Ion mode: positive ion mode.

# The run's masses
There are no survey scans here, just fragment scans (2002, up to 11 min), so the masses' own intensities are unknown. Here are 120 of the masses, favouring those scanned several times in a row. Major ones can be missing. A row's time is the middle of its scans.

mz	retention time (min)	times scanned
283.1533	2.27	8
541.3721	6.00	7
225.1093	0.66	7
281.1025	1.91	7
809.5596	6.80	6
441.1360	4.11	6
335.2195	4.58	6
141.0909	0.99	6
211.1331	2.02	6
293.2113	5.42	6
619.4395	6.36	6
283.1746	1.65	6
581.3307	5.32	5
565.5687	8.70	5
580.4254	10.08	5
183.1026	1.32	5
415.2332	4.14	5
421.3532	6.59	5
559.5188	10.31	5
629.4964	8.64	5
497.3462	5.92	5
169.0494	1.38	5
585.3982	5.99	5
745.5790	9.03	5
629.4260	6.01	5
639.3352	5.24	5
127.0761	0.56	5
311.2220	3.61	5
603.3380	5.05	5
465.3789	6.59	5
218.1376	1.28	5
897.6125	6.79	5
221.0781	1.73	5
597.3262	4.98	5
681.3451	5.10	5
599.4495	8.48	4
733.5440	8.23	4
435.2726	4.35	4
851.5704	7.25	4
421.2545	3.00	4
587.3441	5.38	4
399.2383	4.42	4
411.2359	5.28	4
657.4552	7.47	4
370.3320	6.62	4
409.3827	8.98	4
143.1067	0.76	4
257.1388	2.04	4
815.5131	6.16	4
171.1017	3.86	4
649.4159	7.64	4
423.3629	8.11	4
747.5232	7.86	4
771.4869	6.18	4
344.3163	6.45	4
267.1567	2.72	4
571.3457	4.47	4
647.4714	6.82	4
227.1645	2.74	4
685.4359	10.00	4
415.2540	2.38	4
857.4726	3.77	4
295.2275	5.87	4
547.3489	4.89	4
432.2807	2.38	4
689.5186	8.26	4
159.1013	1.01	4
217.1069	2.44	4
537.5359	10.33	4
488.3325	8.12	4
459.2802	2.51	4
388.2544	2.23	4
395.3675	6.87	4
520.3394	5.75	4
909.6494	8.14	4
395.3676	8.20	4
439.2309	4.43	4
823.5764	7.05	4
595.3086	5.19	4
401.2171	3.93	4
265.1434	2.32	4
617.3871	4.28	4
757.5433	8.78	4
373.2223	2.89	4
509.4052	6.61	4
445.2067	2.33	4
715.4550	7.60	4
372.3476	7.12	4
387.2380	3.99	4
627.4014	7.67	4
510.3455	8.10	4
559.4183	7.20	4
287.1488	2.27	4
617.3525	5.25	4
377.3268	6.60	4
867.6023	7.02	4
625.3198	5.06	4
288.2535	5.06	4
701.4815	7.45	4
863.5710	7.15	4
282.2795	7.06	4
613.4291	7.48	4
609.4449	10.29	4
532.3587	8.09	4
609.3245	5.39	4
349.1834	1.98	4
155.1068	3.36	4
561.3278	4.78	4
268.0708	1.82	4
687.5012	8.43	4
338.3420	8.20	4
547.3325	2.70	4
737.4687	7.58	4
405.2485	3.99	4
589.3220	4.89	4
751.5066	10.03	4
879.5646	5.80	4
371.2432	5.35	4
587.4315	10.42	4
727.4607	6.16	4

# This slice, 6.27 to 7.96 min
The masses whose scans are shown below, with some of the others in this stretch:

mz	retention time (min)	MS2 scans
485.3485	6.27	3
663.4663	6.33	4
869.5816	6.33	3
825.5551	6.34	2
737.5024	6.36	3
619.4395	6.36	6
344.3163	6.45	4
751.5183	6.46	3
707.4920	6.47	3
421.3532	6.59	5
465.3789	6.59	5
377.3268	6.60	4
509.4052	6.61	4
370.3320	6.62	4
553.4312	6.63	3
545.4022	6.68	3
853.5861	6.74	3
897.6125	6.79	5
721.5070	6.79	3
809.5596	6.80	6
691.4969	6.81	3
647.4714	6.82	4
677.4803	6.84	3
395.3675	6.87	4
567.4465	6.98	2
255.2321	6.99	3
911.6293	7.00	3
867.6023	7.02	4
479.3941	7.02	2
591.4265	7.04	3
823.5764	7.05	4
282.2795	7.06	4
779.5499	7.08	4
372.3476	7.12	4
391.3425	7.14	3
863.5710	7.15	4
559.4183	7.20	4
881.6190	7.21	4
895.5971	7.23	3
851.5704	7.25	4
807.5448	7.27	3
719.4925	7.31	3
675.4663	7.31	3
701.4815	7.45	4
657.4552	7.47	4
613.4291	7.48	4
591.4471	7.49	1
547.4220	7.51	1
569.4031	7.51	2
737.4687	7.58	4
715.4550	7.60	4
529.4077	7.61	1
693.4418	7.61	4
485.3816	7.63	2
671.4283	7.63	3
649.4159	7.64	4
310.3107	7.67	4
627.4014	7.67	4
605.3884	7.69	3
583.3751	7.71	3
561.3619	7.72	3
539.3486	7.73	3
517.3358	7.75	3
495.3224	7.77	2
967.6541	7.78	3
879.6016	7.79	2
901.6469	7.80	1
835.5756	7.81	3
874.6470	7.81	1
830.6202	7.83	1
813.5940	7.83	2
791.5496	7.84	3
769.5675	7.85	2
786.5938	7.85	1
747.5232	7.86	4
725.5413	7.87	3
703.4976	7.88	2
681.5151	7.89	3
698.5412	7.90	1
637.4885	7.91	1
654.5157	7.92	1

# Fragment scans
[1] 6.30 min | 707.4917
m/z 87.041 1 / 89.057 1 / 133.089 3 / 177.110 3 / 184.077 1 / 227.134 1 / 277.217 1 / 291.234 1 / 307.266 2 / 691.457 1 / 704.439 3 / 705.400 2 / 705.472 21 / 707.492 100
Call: Tentative composition C46H69NaO2P+. A better scan would help confirm this.

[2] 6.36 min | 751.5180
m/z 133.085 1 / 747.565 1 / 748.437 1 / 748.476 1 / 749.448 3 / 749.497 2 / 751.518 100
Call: Tentative composition C43H77O6P2+. A better scan would help confirm this.

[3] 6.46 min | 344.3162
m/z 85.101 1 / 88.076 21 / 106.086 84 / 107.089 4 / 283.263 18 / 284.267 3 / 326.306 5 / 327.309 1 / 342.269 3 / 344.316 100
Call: Likely N,N-bis(2-hydroxyethyl)hexadecanamide, CCCCCCCCCCCCCCCC(=O)N(CCO)CCO or a close isomer (C20H41NO3, [M+H]+). Likely class: Fatty Acyls.
Peak formulas, by exact mass: 344.316 C20H42NO3+ precursor; 326.306 C20H40NO2+; 283.263 C18H35O2+; 106.086 C4H12NO2+; 88.076 C4H10NO+

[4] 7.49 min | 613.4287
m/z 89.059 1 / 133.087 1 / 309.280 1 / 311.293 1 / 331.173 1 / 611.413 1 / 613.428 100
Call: Likely formula C32H62O9 ([M+Na]+, ion C32H62NaO9+).

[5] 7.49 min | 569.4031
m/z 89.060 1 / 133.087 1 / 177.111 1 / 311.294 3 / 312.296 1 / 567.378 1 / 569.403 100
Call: Tentative composition C30H58NaO8+. A better scan would help confirm this.
Peak formulas, by exact mass: 569.403 C30H58NaO8+ precursor; 311.294 C20H39O2+
Possible structures for C30H58O8 [M+Na]+ (probability): CCCCCCCCC=CCCCCCCCC(=O)OCCOCCOCCOCCOCCOCCO 26%; something else 74%

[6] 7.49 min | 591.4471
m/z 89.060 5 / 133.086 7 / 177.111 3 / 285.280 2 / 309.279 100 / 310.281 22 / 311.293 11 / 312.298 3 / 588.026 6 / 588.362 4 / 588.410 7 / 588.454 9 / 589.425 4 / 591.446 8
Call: Appears at about the same time as scan 4, and together they fit one molecule, C32H62O9, as [M+Na]+ there and [M+H]+ here. The ion is then C32H63O9+.
Peak formulas, by exact mass: 591.446 C32H63O9+ precursor; 309.279 C20H37O2+
Possible structures for C32H62O9 [M+H]+ (probability): CCCCCCCCC=CCCCCCCCC(=O)OCCOCCOCCOCCOCCOCCOCCO (in silico) 18%; something else 82%

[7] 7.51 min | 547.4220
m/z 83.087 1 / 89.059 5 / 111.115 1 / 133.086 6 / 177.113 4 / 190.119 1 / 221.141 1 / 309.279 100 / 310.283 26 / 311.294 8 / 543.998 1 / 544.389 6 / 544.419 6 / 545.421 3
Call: Tentatively CCCCCCCCC=CCCCCCCCC(=O)OCCOCCOCCOCCOCCOCCO or a related isomer (C30H58O8, [M+H]+). Likely class: Fatty Acyls.
Peak formulas, by exact mass: 309.279 C20H37O2+

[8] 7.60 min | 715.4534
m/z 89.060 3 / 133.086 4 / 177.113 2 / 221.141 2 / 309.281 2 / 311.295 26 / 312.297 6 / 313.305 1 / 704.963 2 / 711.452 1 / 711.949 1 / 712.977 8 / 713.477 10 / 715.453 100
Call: Low-mass fragments fit 133.086 C6H13O3+, 89.060 C4H9O2+. No confident formula. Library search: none.

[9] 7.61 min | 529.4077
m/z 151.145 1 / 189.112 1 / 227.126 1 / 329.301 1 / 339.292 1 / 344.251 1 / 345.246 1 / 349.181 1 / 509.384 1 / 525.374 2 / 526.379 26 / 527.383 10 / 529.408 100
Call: Tentative composition C28H58NaO7+. Another ion of the same compound would help confirm this.

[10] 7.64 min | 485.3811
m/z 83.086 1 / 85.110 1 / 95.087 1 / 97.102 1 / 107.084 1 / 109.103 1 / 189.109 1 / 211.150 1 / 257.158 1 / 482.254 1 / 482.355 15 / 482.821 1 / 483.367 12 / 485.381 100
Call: Tentative composition C26H54NaO6+. A better scan would help confirm this.

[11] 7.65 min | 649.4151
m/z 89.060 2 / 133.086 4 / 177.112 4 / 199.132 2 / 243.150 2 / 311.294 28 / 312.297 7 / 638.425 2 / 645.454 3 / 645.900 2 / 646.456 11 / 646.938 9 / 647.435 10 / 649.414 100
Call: Low-mass fragments fit 133.086 C6H13O3+. No confident formula. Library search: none.

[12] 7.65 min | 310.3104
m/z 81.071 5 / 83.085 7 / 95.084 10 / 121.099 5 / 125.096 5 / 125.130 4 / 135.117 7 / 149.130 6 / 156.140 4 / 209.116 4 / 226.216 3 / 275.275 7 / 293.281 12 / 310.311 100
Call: Composition C20H40NO+; not identified further.

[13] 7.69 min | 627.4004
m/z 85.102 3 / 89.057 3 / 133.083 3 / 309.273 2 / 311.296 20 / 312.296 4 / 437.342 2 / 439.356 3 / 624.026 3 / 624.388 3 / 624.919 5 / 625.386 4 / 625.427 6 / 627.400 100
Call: Tentative composition C36H55N2O7+.

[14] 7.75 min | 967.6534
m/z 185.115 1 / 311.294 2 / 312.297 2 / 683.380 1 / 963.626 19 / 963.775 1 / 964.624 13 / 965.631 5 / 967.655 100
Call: Tentative composition C48H96NaO17+. Another ion of the same compound would help confirm this.

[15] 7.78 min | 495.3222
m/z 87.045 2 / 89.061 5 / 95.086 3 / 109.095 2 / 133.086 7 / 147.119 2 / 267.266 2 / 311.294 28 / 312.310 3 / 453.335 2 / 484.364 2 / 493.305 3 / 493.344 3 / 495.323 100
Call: Low-mass fragments fit 133.086 C6H13O3+, 95.086 C7H11+. No confident formula. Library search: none.

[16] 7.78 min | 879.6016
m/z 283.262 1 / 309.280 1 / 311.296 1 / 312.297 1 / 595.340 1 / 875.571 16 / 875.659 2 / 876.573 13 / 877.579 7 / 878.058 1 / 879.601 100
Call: Tentative composition C44H88NaO15+. Another ion of the same compound would help confirm this.

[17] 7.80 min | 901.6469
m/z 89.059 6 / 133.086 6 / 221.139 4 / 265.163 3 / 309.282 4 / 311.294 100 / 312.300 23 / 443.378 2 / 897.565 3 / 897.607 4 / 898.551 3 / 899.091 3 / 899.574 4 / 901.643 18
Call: Low-mass fragments fit 133.086 C6H13O3+, 89.059 C4H9O2+. No confident formula. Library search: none.

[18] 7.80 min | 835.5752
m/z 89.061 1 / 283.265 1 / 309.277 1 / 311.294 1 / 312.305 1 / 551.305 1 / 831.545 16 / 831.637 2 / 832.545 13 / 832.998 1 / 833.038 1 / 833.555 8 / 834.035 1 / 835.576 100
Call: Tentative composition C42H84NaO14+. Another ion of the same compound would help confirm this.

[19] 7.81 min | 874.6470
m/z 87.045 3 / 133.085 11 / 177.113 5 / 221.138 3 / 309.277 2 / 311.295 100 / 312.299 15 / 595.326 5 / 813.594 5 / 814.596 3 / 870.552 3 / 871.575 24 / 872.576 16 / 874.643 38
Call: Tentative composition C44H92NO15+.
Peak formulas, by exact mass: 874.643 C44H92NO15+ precursor; 813.594 C42H85O14+; 311.295 C20H39O2+; 177.113 C8H17O4+
Possible structures for C44H88O15 [M+NH4]+ (probability): CCCCCCCCCCCCCCCCCC(=O)OCCOCCOCCOCCOCCOCCOCCOCCOCCOCCOCCOCCOCCO (in silico) 19%; something else 81%

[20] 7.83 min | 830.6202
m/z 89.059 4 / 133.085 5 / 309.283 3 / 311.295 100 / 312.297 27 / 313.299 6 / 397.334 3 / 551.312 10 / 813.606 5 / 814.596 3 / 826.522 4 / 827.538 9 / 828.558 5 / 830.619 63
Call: Tentatively CCCCCCCCCCCCCCCCCC(=O)OCCOCCOCCOCCOCCOCCOCCOCCOCCOCCOCCOCCO or a related isomer (C42H84O14, [M+NH4]+). Likely class: Fatty Acyls.
Peak formulas, by exact mass: 830.619 C42H88NO14+ precursor; 311.295 C20H39O2+; 133.085 C6H13O3+; 89.059 C4H9O2+

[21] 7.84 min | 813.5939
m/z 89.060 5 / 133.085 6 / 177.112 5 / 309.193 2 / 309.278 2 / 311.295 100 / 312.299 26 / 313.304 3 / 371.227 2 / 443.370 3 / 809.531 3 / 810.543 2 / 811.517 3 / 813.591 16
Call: Elutes with scan 20, and the two masses fit one molecule, C42H84O14, as [M+NH4]+ there and [M+H]+ here. Tentatively CCCCCCCCCCCCCCCCCC(=O)OCCOCCOCCOCCOCCOCCOCCOCCOCCOCCOCCOCCO or a related isomer (C42H84O14, [M+H]+). A better scan would help confirm this.
Peak formulas, by exact mass: 813.591 C42H85O14+ precursor; 311.295 C20H39O2+; 177.112 C8H17O4+; 133.085 C6H13O3+; 89.060 C4H9O2+

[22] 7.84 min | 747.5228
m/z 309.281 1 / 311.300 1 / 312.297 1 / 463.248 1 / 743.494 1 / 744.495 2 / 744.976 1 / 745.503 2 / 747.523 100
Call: Tentative composition C38H76NaO12+. A better scan would help confirm this.

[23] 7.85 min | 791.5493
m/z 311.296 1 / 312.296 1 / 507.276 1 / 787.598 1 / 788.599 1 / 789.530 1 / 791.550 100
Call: Composition C40H80NaO13+; not identified further. Another ion of the same compound would help confirm this.

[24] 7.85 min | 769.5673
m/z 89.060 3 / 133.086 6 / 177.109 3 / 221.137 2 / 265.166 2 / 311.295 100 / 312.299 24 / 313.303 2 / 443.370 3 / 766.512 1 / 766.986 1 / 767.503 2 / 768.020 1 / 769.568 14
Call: Tentatively CCCCCCCCCCCCCCCCCC(=O)OCCOCCOCCOCCOCCOCCOCCOCCOCCOCCOCCO or a related isomer (C40H80O13, [M+H]+).
Peak formulas, by exact mass: 769.568 C40H81O13+ precursor; 311.295 C20H39O2+; 133.086 C6H13O3+

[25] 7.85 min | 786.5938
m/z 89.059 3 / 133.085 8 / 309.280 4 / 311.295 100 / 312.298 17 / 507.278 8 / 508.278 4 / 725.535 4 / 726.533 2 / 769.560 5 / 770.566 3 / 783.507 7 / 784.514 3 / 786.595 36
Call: Comes out with scan 24, and together they fit one molecule, C40H80O13, as [M+H]+ there and [M+NH4]+ here. So this ion is probably C40H84NO13+.
Peak formulas, by exact mass: 786.595 C40H84NO13+ precursor; 311.295 C20H39O2+

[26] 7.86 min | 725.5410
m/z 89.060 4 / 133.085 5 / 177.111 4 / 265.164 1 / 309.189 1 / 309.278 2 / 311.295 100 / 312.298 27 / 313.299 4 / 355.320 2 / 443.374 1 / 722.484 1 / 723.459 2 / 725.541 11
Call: Tentatively CCCCCCCCCCCCCCCCCC(=O)OCCOCCOCCOCCOCCOCCOCCOCCOCCOCCO or a related isomer (C38H76O12, [M+H]+).
Peak formulas, by exact mass: 725.541 C38H77O12+ precursor; 311.295 C20H39O2+; 133.085 C6H13O3+; 89.060 C4H9O2+

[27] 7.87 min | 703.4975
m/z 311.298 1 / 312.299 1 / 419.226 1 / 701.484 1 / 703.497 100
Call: Tentatively CCCCCCCCCCCCCCCCCC(=O)OCCOCCOCCOCCOCCOCCOCCOCCOCCO or a related isomer (C36H72O11, [M+Na]+).

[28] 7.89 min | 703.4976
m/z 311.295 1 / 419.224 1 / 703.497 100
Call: Tentative composition C36H72NaO11+.

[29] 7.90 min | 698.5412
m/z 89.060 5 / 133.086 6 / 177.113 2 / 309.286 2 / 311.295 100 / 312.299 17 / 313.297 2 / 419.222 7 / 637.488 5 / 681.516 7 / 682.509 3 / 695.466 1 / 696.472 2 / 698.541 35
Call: Appears at about the same time as scan 27, and together they fit one molecule, C36H72O11, as [M+Na]+ there and [M+NH4]+ here. Likely CCCCCCCCCCCCCCCCCC(=O)OCCOCCOCCOCCOCCOCCOCCOCCOCCO or a close isomer (C36H72O11, [M+NH4]+). Likely class: Fatty Acyls.
Peak formulas, by exact mass: 698.541 C36H76NO11+ precursor; 681.516 C36H73O11+; 637.488 C34H69O10+; 311.295 C20H39O2+; 133.086 C6H13O3+; 89.060 C4H9O2+

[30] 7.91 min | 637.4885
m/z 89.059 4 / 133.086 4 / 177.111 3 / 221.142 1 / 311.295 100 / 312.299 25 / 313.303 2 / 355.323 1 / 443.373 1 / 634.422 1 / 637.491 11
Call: Tentatively CCCCCCCCCCCCCCCCCC(=O)OCCOCCOCCOCCOCCOCCOCCOCCO or a related isomer (C34H68O10, [M+H]+).
Peak formulas, by exact mass: 637.491 C34H69O10+ precursor; 311.295 C20H39O2+

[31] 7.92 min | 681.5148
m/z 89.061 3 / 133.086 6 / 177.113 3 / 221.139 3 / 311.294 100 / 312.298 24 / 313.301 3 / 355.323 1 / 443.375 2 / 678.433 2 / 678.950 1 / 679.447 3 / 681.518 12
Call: Elutes with scan 29, and the two masses fit one molecule, C36H72O11, as [M+NH4]+ there and [M+H]+ here. Tentatively CCCCCCCCCCCCCCCCCC(=O)OCCOCCOCCOCCOCCOCCOCCOCCOCCO or a related isomer (C36H72O11, [M+H]+).
Peak formulas, by exact mass: 681.518 C36H73O11+ precursor; 311.294 C20H39O2+; 133.086 C6H13O3+

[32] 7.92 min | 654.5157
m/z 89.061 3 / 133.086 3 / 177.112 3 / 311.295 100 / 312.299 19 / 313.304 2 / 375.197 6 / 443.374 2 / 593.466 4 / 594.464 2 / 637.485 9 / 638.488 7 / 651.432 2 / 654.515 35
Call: Appears at about the same time as scan 30, and together they fit one molecule, C34H68O10, as [M+H]+ there and [M+NH4]+ here. That would make the ion C34H72NO10+.
Peak formulas, by exact mass: 654.515 C34H72NO10+ precursor; 311.295 C20H39O2+

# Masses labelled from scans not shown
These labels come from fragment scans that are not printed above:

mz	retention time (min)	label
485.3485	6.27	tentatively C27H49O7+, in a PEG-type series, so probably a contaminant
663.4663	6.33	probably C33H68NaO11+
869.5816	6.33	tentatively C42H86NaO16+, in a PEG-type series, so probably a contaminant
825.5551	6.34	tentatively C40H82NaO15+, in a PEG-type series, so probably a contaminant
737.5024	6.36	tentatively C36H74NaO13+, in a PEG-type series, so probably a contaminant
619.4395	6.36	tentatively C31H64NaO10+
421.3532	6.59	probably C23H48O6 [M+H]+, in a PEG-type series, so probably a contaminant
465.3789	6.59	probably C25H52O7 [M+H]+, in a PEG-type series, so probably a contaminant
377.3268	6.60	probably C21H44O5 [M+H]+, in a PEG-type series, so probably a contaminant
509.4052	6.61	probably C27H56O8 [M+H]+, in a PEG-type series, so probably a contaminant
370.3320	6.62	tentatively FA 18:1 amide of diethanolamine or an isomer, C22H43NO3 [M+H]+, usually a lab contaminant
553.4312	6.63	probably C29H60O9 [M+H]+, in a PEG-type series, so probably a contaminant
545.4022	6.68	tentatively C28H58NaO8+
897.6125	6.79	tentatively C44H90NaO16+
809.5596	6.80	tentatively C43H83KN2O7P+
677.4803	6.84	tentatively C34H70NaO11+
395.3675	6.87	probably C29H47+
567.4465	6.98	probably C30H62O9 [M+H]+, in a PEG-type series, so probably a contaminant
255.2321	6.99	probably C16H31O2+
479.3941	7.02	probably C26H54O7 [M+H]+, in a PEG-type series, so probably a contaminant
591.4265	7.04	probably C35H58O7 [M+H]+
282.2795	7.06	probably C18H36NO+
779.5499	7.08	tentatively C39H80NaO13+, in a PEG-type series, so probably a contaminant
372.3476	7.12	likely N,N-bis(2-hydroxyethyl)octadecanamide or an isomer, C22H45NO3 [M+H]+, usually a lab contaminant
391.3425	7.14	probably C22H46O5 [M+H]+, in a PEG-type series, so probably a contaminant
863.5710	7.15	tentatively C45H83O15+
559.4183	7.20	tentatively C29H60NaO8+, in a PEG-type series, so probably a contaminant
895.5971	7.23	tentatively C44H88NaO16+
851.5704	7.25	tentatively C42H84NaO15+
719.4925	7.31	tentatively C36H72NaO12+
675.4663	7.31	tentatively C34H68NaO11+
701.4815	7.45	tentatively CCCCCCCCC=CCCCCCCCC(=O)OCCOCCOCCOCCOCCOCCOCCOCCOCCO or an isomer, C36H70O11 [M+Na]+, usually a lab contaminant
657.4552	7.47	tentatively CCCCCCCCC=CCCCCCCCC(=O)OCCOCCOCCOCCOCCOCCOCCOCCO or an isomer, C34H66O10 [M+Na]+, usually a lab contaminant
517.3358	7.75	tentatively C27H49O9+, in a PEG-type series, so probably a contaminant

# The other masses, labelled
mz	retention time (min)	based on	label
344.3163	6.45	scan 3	likely N,N-bis(2-hydroxyethyl)hexadecanamide or an isomer, C20H41NO3 [M+H]+, usually a lab contaminant
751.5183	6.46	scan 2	tentatively C43H77O6P2+
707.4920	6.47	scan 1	tentatively C46H69NaO2P+
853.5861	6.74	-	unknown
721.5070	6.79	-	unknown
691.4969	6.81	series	likely a PEG-type polymer or detergent, one of a series with steps of C2H4O
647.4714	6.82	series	likely a PEG-type polymer or detergent, one of a series with steps of C2H4O
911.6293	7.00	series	likely a PEG-type polymer or detergent, one of a series with steps of C2H4O
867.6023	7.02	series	likely a PEG-type polymer or detergent, one of a series with steps of C2H4O
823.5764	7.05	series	likely a PEG-type polymer or detergent, one of a series with steps of C2H4O
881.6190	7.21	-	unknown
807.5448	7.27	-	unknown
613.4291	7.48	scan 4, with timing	probably [M+Na]+ of the molecule that gives 591.4471 (C32H62O9)
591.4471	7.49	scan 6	probably C32H62O9 [M+H]+
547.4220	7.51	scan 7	tentatively CCCCCCCCC=CCCCCCCCC(=O)OCCOCCOCCOCCOCCOCCO or an isomer, C30H58O8 [M+H]+, usually a lab contaminant
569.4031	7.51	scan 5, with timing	probably [M+Na]+ of the molecule that gives 547.4220 (tentatively CCCCCCCCC=CCCCCCCCC(=O)OCCOCCOCCOCCOCCOCCO or an isomer), usually a lab contaminant
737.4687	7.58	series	likely a PEG-type polymer or detergent, one of a series with steps of C2H4O
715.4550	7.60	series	likely a PEG-type polymer or detergent, one of a series with steps of C2H4O
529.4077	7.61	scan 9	tentatively C28H58NaO7+
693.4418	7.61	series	likely a PEG-type polymer or detergent, one of a series with steps of C2H4O
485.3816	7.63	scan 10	tentatively C26H54NaO6+
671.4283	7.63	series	likely a PEG-type polymer or detergent, one of a series with steps of C2H4O
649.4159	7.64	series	likely a PEG-type polymer or detergent, one of a series with steps of C2H4O
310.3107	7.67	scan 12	probably C20H40NO+
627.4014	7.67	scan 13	tentatively C36H55N2O7+
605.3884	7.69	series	likely a PEG-type polymer or detergent, one of a series with steps of C2H4O
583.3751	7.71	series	likely a PEG-type polymer or detergent, one of a series with steps of C2H4O
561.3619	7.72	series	likely a PEG-type polymer or detergent, one of a series with steps of C2H4O
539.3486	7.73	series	likely a PEG-type polymer or detergent, one of a series with steps of C2H4O
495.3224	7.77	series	likely a PEG-type polymer or detergent, one of a series with steps of C2H4O
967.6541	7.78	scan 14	tentatively C48H96NaO17+
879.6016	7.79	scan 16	tentatively C44H88NaO15+
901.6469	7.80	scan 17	unknown
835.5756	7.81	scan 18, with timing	probably [M+Na]+ of the molecule that gives 813.5940 (C42H84O14), usually a lab contaminant
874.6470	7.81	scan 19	tentatively C44H92NO15+
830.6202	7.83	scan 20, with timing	probably [M+NH4]+ of the molecule that gives 813.5940 (C42H84O14), usually a lab contaminant
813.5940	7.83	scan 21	tentatively CCCCCCCCCCCCCCCCCC(=O)OCCOCCOCCOCCOCCOCCOCCOCCOCCOCCOCCOCCO or an isomer, C42H84O14 [M+H]+, usually a lab contaminant
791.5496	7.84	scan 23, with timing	probably [M+Na]+ of the molecule that gives 769.5675 (C40H80O13), usually a lab contaminant
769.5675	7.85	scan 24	tentatively CCCCCCCCCCCCCCCCCC(=O)OCCOCCOCCOCCOCCOCCOCCOCCOCCOCCOCCO or an isomer, C40H80O13 [M+H]+, usually a lab contaminant
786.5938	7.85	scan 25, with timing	probably [M+NH4]+ of the molecule that gives 769.5675 (C40H80O13), usually a lab contaminant
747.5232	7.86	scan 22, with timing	probably [M+Na]+ of the molecule that gives 725.5413 (C38H76O12), usually a lab contaminant
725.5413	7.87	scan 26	tentatively CCCCCCCCCCCCCCCCCC(=O)OCCOCCOCCOCCOCCOCCOCCOCCOCCOCCO or an isomer, C38H76O12 [M+H]+, usually a lab contaminant
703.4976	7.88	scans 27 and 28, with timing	probably [M+Na]+ of the molecule that gives 698.5412 (C36H72O11), usually a lab contaminant
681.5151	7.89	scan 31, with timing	probably [M+H]+ of the molecule that gives 698.5412 (C36H72O11), usually a lab contaminant
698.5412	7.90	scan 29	likely CCCCCCCCCCCCCCCCCC(=O)OCCOCCOCCOCCOCCOCCOCCOCCOCCO or an isomer, C36H72O11 [M+NH4]+, usually a lab contaminant
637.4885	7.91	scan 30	tentatively CCCCCCCCCCCCCCCCCC(=O)OCCOCCOCCOCCOCCOCCOCCOCCO or an isomer, C34H68O10 [M+H]+, usually a lab contaminant
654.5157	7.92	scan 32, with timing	probably [M+NH4]+ of the molecule that gives 637.4885 (C34H68O10), usually a lab contaminant

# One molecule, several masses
- At 7.49 min, 2 masses probably come from one molecule, C32H62O9: 591.4471 [M+H]+ and 613.4291 [M+Na]+.
- At 7.51 min, 2 masses probably come from one molecule, tentatively CCCCCCCCC=CCCCCCCCC(=O)OCCOCCOCCOCCOCCOCCO or an isomer (C30H58O8), usually a lab contaminant: 547.4220 [M+H]+ and 569.4031 [M+Na]+.
- At 7.83 min, 3 masses probably come from one molecule, tentatively CCCCCCCCCCCCCCCCCC(=O)OCCOCCOCCOCCOCCOCCOCCOCCOCCOCCOCCOCCO or an isomer (C42H84O14), usually a lab contaminant: 813.5940 [M+H]+, 835.5756 [M+Na]+ and 830.6202 [M+NH4]+.
- At 7.85 min, 3 masses probably come from one molecule, tentatively CCCCCCCCCCCCCCCCCC(=O)OCCOCCOCCOCCOCCOCCOCCOCCOCCOCCOCCO or an isomer (C40H80O13), usually a lab contaminant: 769.5675 [M+H]+, 791.5496 [M+Na]+ and 786.5938 [M+NH4]+.
- At 7.87 min, 2 masses probably come from one molecule, tentatively CCCCCCCCCCCCCCCCCC(=O)OCCOCCOCCOCCOCCOCCOCCOCCOCCOCCO or an isomer (C38H76O12), usually a lab contaminant: 725.5413 [M+H]+ and 747.5232 [M+Na]+.
- At 7.90 min, 3 masses probably come from one molecule, likely CCCCCCCCCCCCCCCCCC(=O)OCCOCCOCCOCCOCCOCCOCCOCCOCCO or an isomer (C36H72O11), usually a lab contaminant: 698.5412 [M+NH4]+, 681.5151 [M+H]+ and 703.4976 [M+Na]+.
- At 7.91 min, 2 masses probably come from one molecule, tentatively CCCCCCCCCCCCCCCCCC(=O)OCCOCCOCCOCCOCCOCCOCCOCCO or an isomer (C34H68O10), usually a lab contaminant: 637.4885 [M+H]+ and 654.5157 [M+NH4]+.